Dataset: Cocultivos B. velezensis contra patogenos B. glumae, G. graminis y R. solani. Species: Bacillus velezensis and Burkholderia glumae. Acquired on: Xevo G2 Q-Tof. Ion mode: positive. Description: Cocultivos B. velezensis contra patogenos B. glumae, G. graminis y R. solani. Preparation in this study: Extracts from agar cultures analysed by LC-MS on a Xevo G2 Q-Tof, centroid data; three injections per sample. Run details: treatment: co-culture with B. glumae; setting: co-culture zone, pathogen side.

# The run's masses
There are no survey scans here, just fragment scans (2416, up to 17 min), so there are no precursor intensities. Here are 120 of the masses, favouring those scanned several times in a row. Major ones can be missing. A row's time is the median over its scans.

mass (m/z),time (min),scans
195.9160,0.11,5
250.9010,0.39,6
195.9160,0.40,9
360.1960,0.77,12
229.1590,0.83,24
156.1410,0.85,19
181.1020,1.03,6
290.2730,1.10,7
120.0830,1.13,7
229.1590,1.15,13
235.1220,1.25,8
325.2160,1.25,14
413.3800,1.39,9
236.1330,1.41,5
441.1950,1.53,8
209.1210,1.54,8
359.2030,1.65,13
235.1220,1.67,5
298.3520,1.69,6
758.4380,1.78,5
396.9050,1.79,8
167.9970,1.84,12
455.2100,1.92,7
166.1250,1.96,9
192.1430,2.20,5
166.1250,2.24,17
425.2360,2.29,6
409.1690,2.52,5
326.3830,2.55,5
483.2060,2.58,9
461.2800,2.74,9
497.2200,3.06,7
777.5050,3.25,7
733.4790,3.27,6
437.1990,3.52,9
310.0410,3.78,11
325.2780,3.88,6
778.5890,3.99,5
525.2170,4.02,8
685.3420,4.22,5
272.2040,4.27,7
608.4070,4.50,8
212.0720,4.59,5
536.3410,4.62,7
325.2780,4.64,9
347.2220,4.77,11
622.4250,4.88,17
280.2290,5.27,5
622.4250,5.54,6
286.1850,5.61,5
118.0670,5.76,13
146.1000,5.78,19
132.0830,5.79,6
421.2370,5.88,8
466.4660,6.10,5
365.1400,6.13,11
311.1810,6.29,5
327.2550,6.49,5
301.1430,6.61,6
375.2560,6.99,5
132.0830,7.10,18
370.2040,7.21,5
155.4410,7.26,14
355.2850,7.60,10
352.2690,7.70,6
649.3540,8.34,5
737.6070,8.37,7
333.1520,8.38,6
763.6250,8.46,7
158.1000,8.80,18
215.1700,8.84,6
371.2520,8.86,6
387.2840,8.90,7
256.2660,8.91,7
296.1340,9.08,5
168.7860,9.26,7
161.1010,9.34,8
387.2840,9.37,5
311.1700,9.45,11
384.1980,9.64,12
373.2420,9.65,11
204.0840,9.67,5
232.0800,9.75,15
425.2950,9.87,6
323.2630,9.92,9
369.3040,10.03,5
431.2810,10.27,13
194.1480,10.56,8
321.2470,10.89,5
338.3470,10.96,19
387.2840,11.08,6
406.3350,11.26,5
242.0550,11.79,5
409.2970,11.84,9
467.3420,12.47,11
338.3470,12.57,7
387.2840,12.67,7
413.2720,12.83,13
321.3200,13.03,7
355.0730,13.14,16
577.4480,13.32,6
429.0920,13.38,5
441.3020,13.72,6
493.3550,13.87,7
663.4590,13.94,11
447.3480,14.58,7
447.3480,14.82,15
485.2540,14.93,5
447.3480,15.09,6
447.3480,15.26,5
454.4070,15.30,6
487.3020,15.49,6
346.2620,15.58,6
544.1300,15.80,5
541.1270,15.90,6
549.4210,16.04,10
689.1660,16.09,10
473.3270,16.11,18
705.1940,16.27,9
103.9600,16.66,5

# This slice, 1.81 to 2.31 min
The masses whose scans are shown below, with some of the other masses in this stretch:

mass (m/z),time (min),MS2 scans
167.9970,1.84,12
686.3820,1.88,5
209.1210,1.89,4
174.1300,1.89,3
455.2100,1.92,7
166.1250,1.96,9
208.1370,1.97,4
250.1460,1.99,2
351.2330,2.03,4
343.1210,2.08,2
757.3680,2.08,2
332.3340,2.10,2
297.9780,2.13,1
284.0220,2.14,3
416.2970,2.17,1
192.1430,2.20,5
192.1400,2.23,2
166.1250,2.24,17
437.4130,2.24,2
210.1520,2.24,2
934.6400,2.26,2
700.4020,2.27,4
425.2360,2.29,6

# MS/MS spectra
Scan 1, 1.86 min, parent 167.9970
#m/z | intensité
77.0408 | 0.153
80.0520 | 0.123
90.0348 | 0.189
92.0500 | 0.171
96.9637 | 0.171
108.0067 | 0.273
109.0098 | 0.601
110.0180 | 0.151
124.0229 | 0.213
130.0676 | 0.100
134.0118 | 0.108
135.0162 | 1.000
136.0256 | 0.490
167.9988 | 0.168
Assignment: No annotation.

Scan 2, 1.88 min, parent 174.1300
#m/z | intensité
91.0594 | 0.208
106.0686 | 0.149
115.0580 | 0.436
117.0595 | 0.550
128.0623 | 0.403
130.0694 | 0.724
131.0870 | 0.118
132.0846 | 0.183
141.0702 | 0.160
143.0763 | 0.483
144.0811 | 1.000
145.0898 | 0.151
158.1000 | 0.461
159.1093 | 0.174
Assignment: Best ion formula, uncertain: C12H16N+. A better scan would help confirm this. Much of the strong signal is not assigned to this ion.

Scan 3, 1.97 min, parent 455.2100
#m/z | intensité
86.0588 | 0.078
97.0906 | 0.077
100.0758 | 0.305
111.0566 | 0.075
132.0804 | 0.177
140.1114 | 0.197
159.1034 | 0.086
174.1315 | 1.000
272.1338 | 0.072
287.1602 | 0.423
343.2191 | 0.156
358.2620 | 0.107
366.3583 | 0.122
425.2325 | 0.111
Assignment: Fragments with one fitting formula: 159.1034 C8H15O3+, 111.0566 C5H7N2O+.

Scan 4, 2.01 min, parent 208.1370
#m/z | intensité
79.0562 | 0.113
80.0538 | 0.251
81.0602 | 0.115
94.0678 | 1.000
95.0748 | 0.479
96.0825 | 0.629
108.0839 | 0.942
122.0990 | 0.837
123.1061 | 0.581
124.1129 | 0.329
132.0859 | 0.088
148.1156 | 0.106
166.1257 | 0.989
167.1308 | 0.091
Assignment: Neutral losses: C2H2O to 166.1257, C2H4O2 to 148.1156.

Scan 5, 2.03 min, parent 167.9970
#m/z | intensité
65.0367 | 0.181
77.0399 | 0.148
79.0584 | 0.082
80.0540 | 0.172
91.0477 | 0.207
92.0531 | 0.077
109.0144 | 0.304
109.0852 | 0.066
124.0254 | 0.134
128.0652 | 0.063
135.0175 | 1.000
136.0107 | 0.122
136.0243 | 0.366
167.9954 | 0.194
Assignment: Tentative formulas, best first: C3H6NO5S+ 0.14.

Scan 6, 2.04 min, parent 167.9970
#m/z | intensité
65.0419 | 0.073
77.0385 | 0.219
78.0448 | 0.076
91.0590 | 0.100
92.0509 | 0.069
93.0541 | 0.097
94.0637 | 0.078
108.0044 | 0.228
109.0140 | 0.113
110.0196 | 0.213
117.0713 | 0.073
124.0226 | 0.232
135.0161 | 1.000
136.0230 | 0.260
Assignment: Unknown.

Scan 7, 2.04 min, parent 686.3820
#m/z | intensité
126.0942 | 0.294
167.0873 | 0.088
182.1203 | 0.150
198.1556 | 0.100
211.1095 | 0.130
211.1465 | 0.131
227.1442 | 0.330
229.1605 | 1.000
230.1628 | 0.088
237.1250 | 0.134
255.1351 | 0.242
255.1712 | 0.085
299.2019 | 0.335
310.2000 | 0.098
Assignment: Fragments with one fitting formula: 167.0873 C13H11+.

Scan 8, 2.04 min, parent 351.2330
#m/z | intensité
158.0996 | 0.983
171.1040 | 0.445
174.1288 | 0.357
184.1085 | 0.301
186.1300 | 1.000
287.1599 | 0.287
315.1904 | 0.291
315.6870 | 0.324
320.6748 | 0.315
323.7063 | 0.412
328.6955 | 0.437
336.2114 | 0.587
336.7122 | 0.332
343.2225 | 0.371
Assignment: Fragments with one fitting formula: 174.1288 C12H16N+.

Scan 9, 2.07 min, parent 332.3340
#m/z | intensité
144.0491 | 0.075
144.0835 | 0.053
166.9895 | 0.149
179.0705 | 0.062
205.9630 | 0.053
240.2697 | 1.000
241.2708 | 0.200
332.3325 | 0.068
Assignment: [M]+ of C23H42N; a weak lead is Benzyl-dimethyl-tetradecylammonium, CCCCCCCCCCCCCC[N+](C)(C)Cc1ccccc1 or something close to it. Likely class: Benzene and substituted derivatives.
Fragment ions:
- 332.3325 C23H42N+ precursor
- 240.2697 C16H34N+ loss of C7H8

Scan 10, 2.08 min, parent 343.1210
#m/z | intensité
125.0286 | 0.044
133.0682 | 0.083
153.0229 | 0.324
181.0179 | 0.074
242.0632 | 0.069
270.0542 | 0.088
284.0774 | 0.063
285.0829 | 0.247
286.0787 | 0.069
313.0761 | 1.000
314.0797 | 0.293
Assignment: The ion is C19H19O6+. A better scan would help confirm this. Much of the strong signal is not assigned to this ion.

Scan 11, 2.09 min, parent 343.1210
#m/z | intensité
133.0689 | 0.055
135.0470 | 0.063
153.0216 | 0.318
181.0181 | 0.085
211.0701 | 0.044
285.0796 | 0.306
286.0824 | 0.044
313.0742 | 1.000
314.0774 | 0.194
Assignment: [M+H]+ of C19H18O6; a weak lead is 6-Demethoxytangeretin, COc1ccc(-c2cc(=O)c3c(OC)cc(OC)c(OC)c3o2)cc1 or something close to it. A better scan would help confirm this.
Candidates for C19H18O6 [M+H]+, with the chance of each:
- 6-Demethoxytangeretin, COc1ccc(-c2cc(=O)c3c(OC)cc(OC)c(OC)c3o2)cc1: 0.39
- Scutellarein tetramethyl ether, COc1ccc(-c2cc(=O)c3c(OC)c(OC)c(OC)cc3o2)cc1: 0.04
- none of these: 0.57
Fragment ions:
- 313.0742 C17H13O6+ loss of C2H6

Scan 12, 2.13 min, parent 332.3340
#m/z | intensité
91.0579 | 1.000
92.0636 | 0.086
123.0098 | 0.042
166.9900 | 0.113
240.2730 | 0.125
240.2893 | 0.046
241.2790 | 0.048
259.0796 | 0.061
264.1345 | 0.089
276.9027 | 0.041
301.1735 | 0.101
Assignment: Best ion formula, uncertain: C23H42N+. Much of the strong signal is not assigned to this ion.

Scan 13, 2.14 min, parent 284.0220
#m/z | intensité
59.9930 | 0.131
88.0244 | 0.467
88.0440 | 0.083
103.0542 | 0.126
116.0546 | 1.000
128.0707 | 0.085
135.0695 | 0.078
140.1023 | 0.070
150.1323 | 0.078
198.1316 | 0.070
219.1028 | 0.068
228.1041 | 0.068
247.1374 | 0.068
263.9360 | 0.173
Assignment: Fragments with one fitting formula: 103.0542 C8H7+.

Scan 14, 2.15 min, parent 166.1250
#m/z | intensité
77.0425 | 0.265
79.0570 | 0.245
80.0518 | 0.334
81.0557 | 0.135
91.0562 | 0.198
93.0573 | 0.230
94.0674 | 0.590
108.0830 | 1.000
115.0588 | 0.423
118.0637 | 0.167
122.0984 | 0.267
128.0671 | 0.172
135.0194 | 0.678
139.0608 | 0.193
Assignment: Unknown.

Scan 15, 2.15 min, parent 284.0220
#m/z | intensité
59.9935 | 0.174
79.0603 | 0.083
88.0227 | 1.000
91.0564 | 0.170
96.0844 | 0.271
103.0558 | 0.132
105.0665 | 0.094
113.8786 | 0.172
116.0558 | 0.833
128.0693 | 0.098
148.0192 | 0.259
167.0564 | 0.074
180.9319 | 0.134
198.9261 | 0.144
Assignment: No annotation.

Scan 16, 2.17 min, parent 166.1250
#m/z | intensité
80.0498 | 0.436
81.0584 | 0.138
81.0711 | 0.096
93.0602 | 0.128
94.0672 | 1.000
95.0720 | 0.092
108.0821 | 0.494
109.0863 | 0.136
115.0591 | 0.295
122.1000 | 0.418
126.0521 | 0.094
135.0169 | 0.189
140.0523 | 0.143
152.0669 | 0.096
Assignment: Best ion formula, uncertain: C10H16NO+. Much of the strong signal is not assigned to this ion.

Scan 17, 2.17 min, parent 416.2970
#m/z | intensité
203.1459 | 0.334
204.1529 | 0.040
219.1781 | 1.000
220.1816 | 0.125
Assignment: Best ion formula, uncertain: C29H38NO+. Much of the strong signal is not assigned to this ion.

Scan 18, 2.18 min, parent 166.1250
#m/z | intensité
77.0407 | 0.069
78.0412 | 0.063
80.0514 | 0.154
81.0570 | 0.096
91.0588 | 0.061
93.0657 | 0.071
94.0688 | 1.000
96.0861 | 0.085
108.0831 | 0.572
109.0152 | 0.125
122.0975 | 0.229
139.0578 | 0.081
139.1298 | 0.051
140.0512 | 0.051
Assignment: Best ion formula, uncertain: C10H16NO+. Much of the strong signal is not assigned to this ion.

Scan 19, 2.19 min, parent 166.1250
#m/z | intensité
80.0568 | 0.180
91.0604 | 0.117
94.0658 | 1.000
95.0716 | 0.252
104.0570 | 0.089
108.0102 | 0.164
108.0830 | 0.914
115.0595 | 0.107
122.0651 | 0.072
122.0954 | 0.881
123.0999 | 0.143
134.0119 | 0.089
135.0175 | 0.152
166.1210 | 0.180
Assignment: Best ion formula, uncertain: C10H16NO+.

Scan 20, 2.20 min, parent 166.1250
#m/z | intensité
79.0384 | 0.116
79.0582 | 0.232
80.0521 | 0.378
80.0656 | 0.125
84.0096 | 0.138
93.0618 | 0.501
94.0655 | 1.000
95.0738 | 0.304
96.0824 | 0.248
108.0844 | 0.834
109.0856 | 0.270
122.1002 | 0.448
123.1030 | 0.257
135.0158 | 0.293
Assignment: Best ion formula, uncertain: C10H16NO+. Much of the strong signal is not assigned to this ion.

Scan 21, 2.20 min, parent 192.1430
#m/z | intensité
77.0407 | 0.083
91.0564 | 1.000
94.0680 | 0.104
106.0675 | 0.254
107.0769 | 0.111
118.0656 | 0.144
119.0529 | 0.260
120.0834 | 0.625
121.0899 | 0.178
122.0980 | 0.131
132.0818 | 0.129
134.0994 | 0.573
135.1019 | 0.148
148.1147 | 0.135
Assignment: Unassigned.

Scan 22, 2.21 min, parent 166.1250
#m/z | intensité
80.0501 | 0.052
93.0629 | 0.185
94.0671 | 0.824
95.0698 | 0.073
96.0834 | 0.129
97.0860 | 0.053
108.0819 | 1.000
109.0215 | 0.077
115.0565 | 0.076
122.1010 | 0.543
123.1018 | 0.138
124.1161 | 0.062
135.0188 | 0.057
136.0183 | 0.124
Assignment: Best ion formula, uncertain: C10H16NO+. Much of the strong signal is not assigned to this ion.

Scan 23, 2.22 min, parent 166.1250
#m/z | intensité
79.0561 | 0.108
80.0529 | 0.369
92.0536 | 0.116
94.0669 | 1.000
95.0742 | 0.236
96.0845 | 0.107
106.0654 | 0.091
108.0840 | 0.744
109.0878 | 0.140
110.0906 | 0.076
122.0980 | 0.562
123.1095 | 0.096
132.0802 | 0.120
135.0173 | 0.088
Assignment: Best ion formula, uncertain: C10H16NO+. Much of the strong signal is not assigned to this ion.

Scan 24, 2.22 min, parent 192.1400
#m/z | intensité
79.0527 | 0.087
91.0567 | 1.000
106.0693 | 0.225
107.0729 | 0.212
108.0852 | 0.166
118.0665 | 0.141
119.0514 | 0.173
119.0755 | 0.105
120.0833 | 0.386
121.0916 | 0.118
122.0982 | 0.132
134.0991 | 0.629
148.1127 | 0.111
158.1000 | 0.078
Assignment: Likely formula C12H17NO ([M+H]+, ion C12H18NO+). Much of the strong signal is not assigned to this ion.

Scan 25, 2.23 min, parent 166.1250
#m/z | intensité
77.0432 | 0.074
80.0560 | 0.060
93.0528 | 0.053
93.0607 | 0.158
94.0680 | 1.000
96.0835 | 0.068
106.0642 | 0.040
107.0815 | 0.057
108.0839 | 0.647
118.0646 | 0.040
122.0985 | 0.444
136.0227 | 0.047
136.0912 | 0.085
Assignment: Best ion formula, uncertain: C10H16NO+. Much of the strong signal is not assigned to this ion.

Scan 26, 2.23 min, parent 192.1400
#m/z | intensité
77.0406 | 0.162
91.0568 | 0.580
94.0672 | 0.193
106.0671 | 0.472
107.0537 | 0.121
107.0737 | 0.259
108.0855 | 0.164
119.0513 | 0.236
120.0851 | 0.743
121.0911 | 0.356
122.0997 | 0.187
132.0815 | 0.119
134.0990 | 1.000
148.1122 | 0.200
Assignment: Likely formula C12H17NO ([M+H]+, ion C12H18NO+). Much of the strong signal is not assigned to this ion.

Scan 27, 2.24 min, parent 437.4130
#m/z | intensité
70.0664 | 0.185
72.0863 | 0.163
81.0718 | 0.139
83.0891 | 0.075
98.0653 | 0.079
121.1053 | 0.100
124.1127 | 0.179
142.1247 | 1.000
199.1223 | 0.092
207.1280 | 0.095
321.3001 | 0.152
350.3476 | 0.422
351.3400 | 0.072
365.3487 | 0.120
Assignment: Best ion formula, uncertain: C27H53N2O2+. Much of the strong signal is not assigned to this ion.

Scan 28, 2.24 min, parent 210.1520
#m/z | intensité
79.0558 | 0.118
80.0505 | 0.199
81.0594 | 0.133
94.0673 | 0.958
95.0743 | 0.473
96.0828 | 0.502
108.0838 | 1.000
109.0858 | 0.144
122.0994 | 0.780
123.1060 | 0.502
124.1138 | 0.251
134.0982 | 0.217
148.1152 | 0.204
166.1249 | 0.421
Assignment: Not annotated.

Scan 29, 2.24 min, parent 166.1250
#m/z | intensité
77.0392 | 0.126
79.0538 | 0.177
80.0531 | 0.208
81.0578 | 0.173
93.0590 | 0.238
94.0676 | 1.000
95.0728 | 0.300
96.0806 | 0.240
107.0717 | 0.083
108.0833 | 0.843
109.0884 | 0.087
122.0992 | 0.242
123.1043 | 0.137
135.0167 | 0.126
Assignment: Best ion formula, uncertain: C10H16NO+. Much of the strong signal is not assigned to this ion.

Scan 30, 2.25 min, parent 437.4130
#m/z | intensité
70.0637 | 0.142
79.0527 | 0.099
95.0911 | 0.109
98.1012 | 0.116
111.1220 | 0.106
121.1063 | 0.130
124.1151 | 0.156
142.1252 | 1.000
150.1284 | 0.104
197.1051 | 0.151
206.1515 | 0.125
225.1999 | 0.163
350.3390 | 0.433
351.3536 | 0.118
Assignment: Best ion formula, uncertain: C27H53N2O2+. A better scan would help confirm this. Much of the strong signal is not assigned to this ion.

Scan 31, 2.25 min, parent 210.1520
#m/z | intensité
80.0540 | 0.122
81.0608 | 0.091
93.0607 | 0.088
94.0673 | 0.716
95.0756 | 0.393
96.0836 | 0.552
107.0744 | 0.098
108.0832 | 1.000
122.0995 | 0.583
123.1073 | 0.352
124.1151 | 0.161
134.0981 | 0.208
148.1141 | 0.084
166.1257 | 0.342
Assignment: Fragments with one fitting formula: 134.0981 C9H12N+.

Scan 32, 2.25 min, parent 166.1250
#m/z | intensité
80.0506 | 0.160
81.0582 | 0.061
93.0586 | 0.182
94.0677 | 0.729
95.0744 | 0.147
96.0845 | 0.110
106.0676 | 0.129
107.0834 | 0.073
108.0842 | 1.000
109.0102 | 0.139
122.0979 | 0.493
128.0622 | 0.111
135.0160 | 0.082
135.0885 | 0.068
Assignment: Best ion formula, uncertain: C10H16NO+. Much of the strong signal is not assigned to this ion.

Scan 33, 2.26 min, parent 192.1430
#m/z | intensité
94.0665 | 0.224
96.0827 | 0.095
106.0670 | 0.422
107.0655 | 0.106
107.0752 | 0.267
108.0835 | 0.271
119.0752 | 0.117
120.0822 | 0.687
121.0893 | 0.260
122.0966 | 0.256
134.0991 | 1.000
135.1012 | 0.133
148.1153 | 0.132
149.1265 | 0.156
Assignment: No annotation.

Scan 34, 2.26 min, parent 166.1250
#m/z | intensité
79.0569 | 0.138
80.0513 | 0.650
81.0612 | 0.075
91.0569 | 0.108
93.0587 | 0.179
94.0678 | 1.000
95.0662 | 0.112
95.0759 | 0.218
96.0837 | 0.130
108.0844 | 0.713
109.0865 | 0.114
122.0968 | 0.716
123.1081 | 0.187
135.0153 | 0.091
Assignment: Best ion formula, uncertain: C10H16NO+. Much of the strong signal is not assigned to this ion.

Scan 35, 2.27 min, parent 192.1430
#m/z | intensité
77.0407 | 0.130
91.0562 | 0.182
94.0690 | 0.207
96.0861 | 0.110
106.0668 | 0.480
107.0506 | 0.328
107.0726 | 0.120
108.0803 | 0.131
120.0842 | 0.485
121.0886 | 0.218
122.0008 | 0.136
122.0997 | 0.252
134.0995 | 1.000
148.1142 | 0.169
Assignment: No confident match or formula.

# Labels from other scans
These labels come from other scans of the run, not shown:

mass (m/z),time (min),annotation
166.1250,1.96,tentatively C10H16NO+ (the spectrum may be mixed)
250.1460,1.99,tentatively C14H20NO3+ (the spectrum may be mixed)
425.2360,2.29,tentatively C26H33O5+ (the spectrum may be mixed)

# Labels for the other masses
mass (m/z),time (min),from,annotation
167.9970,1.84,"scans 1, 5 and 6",unknown
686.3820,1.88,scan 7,unknown
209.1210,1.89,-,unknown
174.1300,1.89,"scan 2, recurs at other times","tentatively C12H16N+ (the spectrum may be mixed) (perhaps background, or a peak's tail)"
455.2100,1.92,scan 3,unknown
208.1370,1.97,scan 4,unknown
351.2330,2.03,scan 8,unknown
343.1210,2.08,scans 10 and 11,"tentatively 6-Demethoxytangeretin or an isomer, C19H18O6 [M+H]+"
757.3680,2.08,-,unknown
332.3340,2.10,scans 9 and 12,"tentatively Benzyl-dimethyl-tetradecylammonium or an isomer, C23H42N [M]+, usually a lab contaminant"
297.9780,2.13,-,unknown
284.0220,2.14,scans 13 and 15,unknown
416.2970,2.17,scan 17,tentatively C29H38NO+ (the spectrum may be mixed)
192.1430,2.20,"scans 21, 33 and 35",unknown
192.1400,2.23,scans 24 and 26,probably C12H17NO [M+H]+ (the spectrum may be mixed)
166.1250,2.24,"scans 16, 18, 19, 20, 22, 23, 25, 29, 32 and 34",tentatively C10H16NO+ (the spectrum may be mixed)
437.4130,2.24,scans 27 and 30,tentatively C27H53N2O2+ (the spectrum may be mixed)
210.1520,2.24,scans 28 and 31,unknown
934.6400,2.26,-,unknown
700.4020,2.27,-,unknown